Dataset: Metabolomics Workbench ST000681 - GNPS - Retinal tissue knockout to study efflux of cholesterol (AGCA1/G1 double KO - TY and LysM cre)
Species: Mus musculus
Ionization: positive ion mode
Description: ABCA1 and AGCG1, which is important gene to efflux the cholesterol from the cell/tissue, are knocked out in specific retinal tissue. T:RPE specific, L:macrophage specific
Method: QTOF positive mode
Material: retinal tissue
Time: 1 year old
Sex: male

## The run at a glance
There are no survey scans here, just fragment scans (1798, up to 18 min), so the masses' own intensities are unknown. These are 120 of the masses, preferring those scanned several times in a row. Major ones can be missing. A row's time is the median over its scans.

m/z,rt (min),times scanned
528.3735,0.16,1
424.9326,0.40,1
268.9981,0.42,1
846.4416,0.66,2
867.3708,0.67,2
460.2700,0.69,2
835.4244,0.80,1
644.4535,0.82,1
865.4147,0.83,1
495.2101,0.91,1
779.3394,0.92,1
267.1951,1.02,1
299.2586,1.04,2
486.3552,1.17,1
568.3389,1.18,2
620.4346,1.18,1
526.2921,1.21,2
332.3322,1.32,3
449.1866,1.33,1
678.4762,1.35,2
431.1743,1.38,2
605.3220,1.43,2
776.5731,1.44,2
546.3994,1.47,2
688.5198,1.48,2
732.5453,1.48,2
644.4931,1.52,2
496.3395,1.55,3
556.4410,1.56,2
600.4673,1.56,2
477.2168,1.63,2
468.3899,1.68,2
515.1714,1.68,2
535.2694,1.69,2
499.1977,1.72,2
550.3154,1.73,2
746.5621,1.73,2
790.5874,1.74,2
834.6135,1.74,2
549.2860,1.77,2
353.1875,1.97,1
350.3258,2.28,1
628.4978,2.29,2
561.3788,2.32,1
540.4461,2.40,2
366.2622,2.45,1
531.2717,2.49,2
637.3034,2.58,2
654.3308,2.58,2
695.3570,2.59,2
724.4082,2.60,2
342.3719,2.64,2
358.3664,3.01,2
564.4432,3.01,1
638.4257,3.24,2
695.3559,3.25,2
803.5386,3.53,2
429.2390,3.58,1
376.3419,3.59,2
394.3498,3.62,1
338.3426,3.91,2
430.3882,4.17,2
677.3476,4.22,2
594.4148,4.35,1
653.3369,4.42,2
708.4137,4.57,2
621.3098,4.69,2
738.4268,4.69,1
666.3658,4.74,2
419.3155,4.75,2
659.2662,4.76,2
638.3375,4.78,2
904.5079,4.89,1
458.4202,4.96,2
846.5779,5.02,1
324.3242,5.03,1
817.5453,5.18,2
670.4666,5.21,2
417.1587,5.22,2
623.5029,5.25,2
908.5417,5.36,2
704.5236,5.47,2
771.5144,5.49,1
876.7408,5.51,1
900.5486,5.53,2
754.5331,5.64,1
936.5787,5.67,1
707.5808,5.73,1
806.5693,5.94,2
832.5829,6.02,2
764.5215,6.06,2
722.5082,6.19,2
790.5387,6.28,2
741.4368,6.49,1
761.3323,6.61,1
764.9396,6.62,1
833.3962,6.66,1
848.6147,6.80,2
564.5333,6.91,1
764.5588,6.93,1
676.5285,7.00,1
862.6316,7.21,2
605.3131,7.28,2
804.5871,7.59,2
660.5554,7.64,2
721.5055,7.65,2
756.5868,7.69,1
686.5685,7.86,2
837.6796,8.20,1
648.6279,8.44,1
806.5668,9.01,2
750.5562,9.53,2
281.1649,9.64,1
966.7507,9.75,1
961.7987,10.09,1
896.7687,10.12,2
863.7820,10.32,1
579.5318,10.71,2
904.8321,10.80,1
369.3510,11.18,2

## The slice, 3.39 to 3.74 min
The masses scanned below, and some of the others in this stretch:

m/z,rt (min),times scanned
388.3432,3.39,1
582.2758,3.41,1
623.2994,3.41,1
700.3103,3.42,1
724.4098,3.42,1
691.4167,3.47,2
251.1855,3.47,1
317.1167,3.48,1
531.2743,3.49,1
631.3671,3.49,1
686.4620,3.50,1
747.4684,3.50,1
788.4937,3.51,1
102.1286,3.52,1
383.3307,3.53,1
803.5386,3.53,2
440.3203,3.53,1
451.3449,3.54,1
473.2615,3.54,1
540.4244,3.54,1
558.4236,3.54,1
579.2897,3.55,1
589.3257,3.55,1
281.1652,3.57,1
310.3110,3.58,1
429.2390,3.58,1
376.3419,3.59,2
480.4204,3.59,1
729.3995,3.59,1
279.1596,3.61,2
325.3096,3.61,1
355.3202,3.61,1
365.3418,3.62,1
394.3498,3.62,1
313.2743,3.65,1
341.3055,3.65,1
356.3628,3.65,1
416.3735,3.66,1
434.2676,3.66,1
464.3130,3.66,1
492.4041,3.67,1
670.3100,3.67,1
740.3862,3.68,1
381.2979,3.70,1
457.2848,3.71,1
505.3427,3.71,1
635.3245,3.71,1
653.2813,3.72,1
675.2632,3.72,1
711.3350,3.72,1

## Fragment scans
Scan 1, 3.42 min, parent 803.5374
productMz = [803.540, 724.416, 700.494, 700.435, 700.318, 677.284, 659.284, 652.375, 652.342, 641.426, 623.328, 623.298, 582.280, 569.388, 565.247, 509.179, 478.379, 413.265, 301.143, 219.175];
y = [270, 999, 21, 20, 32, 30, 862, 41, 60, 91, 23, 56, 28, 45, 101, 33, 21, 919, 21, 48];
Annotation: Tentative composition C48H76NaO8+. A better scan would help confirm this. Some main peaks are unassigned, so the spectrum may be mixed.

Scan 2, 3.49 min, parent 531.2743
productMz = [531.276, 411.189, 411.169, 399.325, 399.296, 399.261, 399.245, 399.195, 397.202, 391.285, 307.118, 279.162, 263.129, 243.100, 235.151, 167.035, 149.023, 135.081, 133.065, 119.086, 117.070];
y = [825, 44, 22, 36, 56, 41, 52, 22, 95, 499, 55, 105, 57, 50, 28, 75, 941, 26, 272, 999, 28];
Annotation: Tentatively Glycerol phenylbutyrate, O=C(CCCc1ccccc1)OCC(COC(=O)CCCc1ccccc1)OC(=O)CCCc1ccccc1 (C33H38O6, [M+H]+).
Peak formulas, by exact mass:
m/z 119.086 C9H11+
m/z 133.065 C9H9O+
m/z 149.023 C8H5O3+
m/z 167.035 C8H7O4+
m/z 263.129 C15H19O4+
m/z 307.118 C16H19O6+
m/z 397.202 C24H29O5+
m/z 531.276 C33H39O6+ (precursor)

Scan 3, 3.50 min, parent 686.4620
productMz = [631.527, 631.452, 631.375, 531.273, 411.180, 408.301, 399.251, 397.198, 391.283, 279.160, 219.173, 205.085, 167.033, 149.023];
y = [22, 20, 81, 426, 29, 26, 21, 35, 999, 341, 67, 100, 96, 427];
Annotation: Tentative composition C40H64NO8+. This ion alone may not settle the call.
Peak formulas, by exact mass:
m/z 149.023 C8H5O3+
m/z 219.173 C15H23O+
m/z 279.160 C16H23O4+
m/z 391.283 C24H39O4+

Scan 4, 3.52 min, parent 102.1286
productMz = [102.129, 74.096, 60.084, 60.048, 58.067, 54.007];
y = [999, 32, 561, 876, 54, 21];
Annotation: Tentative composition C6H16N+. Some main peaks are unassigned, so the spectrum may be mixed.

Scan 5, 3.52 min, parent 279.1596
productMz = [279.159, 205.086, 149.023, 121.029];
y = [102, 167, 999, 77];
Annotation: [M+H]+ of C16H22O4; a weak lead is Dibutyl phthalate, CCCCOC(=O)c1ccccc1C(=O)OCCCC or something close to it.
Ranked candidates for C16H22O4 [M+H]+:
0.38 Dibutyl phthalate, CCCCOC(=O)c1ccccc1C(=O)OCCCC
0.09 Octyl hydrogen phthalate, CCCCCCCCOC(=O)c1ccccc1C(=O)O
0.09 Diisobutyl phthalate, CC(C)COC(=O)c1ccccc1C(=O)OCC(C)C
0.08 Butyl isobutyl phthalate, CCCCOC(=O)c1ccccc1C(=O)OCC(C)C
0.36 other
Peak formulas, by exact mass:
m/z 121.029 C7H5O2+
m/z 149.023 C8H5O3+
m/z 205.086 C12H13O3+ loss of C4H10O
m/z 279.159 C16H23O4+ (precursor)

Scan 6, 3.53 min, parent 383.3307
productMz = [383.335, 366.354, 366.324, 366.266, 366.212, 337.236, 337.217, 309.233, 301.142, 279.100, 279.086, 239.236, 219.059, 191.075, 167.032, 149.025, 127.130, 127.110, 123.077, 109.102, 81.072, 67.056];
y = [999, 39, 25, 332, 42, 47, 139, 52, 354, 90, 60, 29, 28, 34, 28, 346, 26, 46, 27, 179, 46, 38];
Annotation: Tentative composition C27H43O+. The call may need more than this one scan.

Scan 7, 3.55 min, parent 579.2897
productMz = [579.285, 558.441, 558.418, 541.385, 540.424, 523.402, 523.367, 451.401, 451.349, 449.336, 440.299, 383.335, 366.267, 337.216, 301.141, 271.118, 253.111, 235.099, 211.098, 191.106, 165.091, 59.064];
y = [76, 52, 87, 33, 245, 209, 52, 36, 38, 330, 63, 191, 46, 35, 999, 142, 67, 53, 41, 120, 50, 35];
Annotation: Composition C32H44NaO8+; not identified further. A better scan would help confirm this.
Peak formulas, by exact mass:
m/z 165.091 C10H13O2+
m/z 211.098 C11H15O4+
m/z 235.099 C13H15O4+
m/z 271.118 C13H19O6+
m/z 301.141 C16H22NaO4+

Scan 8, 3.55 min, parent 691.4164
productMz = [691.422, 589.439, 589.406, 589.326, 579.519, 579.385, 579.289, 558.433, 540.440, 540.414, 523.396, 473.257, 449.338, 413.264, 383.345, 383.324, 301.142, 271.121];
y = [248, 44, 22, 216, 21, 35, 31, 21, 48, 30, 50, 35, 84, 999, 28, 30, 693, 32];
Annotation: Tentative composition C40H60NaO8+.
Peak formulas, by exact mass:
m/z 413.264 C24H38NaO4+
m/z 449.338 C29H46NaO2+
m/z 691.422 C40H60NaO8+ (precursor)

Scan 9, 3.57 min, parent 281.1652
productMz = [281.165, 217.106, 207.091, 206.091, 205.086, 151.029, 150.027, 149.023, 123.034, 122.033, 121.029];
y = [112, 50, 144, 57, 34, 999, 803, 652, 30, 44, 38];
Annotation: Tentative composition C16H23O4+. The selected precursor is its M+2 isotope peak.

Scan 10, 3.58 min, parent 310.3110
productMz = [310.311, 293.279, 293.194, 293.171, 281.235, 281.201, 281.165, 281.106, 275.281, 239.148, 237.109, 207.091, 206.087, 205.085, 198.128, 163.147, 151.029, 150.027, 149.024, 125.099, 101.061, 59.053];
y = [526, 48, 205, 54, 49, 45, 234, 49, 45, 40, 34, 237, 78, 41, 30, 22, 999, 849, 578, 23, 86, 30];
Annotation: Tentative composition C20H40NO+. The call may need more than this one scan. Some main peaks are unassigned, so the spectrum may be mixed.

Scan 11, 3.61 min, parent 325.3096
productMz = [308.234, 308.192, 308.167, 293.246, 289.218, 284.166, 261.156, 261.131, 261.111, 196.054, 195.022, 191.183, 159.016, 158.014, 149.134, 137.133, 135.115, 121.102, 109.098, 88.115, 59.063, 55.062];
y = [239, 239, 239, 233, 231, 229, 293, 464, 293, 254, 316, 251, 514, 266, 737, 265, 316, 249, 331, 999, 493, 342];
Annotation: Low-mass fragments fit 137.133 C10H17+, 121.102 C9H13+. No confident formula. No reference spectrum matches.

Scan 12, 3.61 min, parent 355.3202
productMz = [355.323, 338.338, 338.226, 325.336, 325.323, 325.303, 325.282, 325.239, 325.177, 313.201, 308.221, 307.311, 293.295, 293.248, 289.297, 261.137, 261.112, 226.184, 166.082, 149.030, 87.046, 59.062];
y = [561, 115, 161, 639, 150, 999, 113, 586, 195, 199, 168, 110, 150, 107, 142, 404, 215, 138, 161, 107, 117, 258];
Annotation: Low-mass fragments fit 59.062 C2H7N2+. No confident formula. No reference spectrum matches.

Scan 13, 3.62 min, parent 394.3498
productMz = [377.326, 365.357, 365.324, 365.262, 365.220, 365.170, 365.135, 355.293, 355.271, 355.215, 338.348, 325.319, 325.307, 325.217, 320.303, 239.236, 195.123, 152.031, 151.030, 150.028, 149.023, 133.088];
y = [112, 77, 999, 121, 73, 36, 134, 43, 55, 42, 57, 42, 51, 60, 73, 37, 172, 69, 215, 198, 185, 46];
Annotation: Tentative composition C21H48NO5+. The call may need more than this one scan.

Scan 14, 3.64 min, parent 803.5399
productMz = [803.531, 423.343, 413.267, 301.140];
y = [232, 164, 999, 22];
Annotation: Tentative composition C48H76NaO8+.
Peak formulas, by exact mass:
m/z 423.343 C24H48NaO4+

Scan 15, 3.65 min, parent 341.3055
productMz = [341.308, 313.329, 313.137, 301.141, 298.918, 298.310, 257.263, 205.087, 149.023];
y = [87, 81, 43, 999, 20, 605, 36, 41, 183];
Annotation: Tentative composition C21H41O3+. This ion alone may not settle the call. Some main peaks are unassigned, so the spectrum may be mixed.

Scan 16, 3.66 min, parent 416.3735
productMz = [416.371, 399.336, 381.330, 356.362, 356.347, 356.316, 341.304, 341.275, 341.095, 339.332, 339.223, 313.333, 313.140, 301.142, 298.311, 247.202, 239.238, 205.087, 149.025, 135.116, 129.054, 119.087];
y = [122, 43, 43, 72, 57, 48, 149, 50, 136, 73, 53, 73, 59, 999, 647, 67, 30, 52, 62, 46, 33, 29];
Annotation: Tentative composition C24H50NO4+. The call may need more than this one scan. Some main peaks are unassigned, so the spectrum may be mixed.

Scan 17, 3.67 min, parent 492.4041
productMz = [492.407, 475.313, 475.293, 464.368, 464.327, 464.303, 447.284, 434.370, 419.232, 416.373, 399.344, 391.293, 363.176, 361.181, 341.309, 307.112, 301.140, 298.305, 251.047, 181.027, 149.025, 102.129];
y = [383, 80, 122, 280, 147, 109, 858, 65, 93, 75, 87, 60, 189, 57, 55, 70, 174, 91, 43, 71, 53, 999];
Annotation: Tentative composition C30H54NO4+. A better scan would help confirm this. Some main peaks are unassigned, so the spectrum may be mixed.

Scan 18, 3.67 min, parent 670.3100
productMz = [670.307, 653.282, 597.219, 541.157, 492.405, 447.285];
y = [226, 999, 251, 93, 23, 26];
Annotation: Precursor loses NH3 to 653.282. Ranked ion formulas (unconfirmed): C36H45N3NaO8+, score 0.25. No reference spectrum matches.

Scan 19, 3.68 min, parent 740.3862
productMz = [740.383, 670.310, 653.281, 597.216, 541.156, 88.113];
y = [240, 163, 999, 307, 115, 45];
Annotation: Ranked ion formulas (unconfirmed): C37H58NO14+, score 0.20. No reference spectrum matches.

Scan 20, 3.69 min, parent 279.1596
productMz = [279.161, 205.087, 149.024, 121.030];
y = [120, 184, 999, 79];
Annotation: [M+H]+ of C16H22O4; a weak lead is Dibutyl phthalate, CCCCOC(=O)c1ccccc1C(=O)OCCCC or something close to it.
Peak formulas, by exact mass:
m/z 121.030 C7H5O2+
m/z 149.024 C8H5O3+
m/z 205.087 C12H13O3+ loss of C4H10O
m/z 279.161 C16H23O4+ (precursor)

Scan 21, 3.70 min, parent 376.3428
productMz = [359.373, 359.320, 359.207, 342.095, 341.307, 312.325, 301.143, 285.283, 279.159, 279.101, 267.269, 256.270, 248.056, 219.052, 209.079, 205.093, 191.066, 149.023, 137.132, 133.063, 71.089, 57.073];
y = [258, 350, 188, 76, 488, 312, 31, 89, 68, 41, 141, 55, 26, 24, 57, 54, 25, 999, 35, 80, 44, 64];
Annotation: Tentative composition C21H46NO4+.

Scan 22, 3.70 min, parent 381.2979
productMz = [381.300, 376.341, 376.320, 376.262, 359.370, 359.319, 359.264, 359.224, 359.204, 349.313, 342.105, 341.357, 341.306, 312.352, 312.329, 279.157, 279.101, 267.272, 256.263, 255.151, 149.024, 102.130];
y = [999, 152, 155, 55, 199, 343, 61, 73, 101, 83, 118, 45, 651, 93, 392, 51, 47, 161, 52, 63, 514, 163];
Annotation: Tentative composition C21H42NaO4+. This ion alone may not settle the call.

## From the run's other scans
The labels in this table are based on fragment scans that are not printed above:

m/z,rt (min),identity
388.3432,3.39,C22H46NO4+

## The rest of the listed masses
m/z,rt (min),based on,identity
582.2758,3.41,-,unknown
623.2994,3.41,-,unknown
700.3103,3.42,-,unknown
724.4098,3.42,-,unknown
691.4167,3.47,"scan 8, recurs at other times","tentatively C40H60NaO8+ (perhaps background, or a peak's tail)"
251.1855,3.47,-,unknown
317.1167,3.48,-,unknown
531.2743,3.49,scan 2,"tentatively Glycerol phenylbutyrate, C33H38O6 [M+H]+"
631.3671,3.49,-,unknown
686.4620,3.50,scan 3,tentatively C40H64NO8+
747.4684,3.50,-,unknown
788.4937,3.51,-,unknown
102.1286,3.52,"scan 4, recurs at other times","tentatively C6H16N+ (the spectrum may be mixed) (perhaps background, or a peak's tail)"
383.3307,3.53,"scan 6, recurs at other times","tentatively C27H43O+ (perhaps background, or a peak's tail)"
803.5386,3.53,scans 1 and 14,tentatively C48H76NaO8+ (the spectrum may be mixed)
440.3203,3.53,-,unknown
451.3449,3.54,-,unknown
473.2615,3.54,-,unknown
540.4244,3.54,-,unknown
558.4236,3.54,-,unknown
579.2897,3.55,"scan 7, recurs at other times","probably C32H44NaO8+ (perhaps background, or a peak's tail)"
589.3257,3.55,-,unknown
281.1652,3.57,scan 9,perhaps an isotope peak of C16H23O4+
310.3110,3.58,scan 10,tentatively C20H40NO+ (the spectrum may be mixed)
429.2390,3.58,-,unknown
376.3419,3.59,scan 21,tentatively C21H46NO4+
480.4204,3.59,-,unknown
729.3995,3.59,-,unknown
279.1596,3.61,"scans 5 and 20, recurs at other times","tentatively Dibutyl phthalate or an isomer, C16H22O4 [M+H]+, usually a lab contaminant (perhaps background, or a peak's tail)"
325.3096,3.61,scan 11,unknown
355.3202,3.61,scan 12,unknown
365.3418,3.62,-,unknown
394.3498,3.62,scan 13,tentatively C21H48NO5+
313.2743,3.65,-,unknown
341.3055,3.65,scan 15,tentatively C21H41O3+ (the spectrum may be mixed)
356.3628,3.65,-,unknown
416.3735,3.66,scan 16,tentatively C24H50NO4+ (the spectrum may be mixed)
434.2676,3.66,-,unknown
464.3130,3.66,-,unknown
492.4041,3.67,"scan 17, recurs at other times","tentatively C30H54NO4+ (the spectrum may be mixed) (perhaps background, or a peak's tail)"
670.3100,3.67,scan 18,unknown
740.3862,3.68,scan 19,unknown
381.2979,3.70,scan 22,tentatively C21H42NaO4+
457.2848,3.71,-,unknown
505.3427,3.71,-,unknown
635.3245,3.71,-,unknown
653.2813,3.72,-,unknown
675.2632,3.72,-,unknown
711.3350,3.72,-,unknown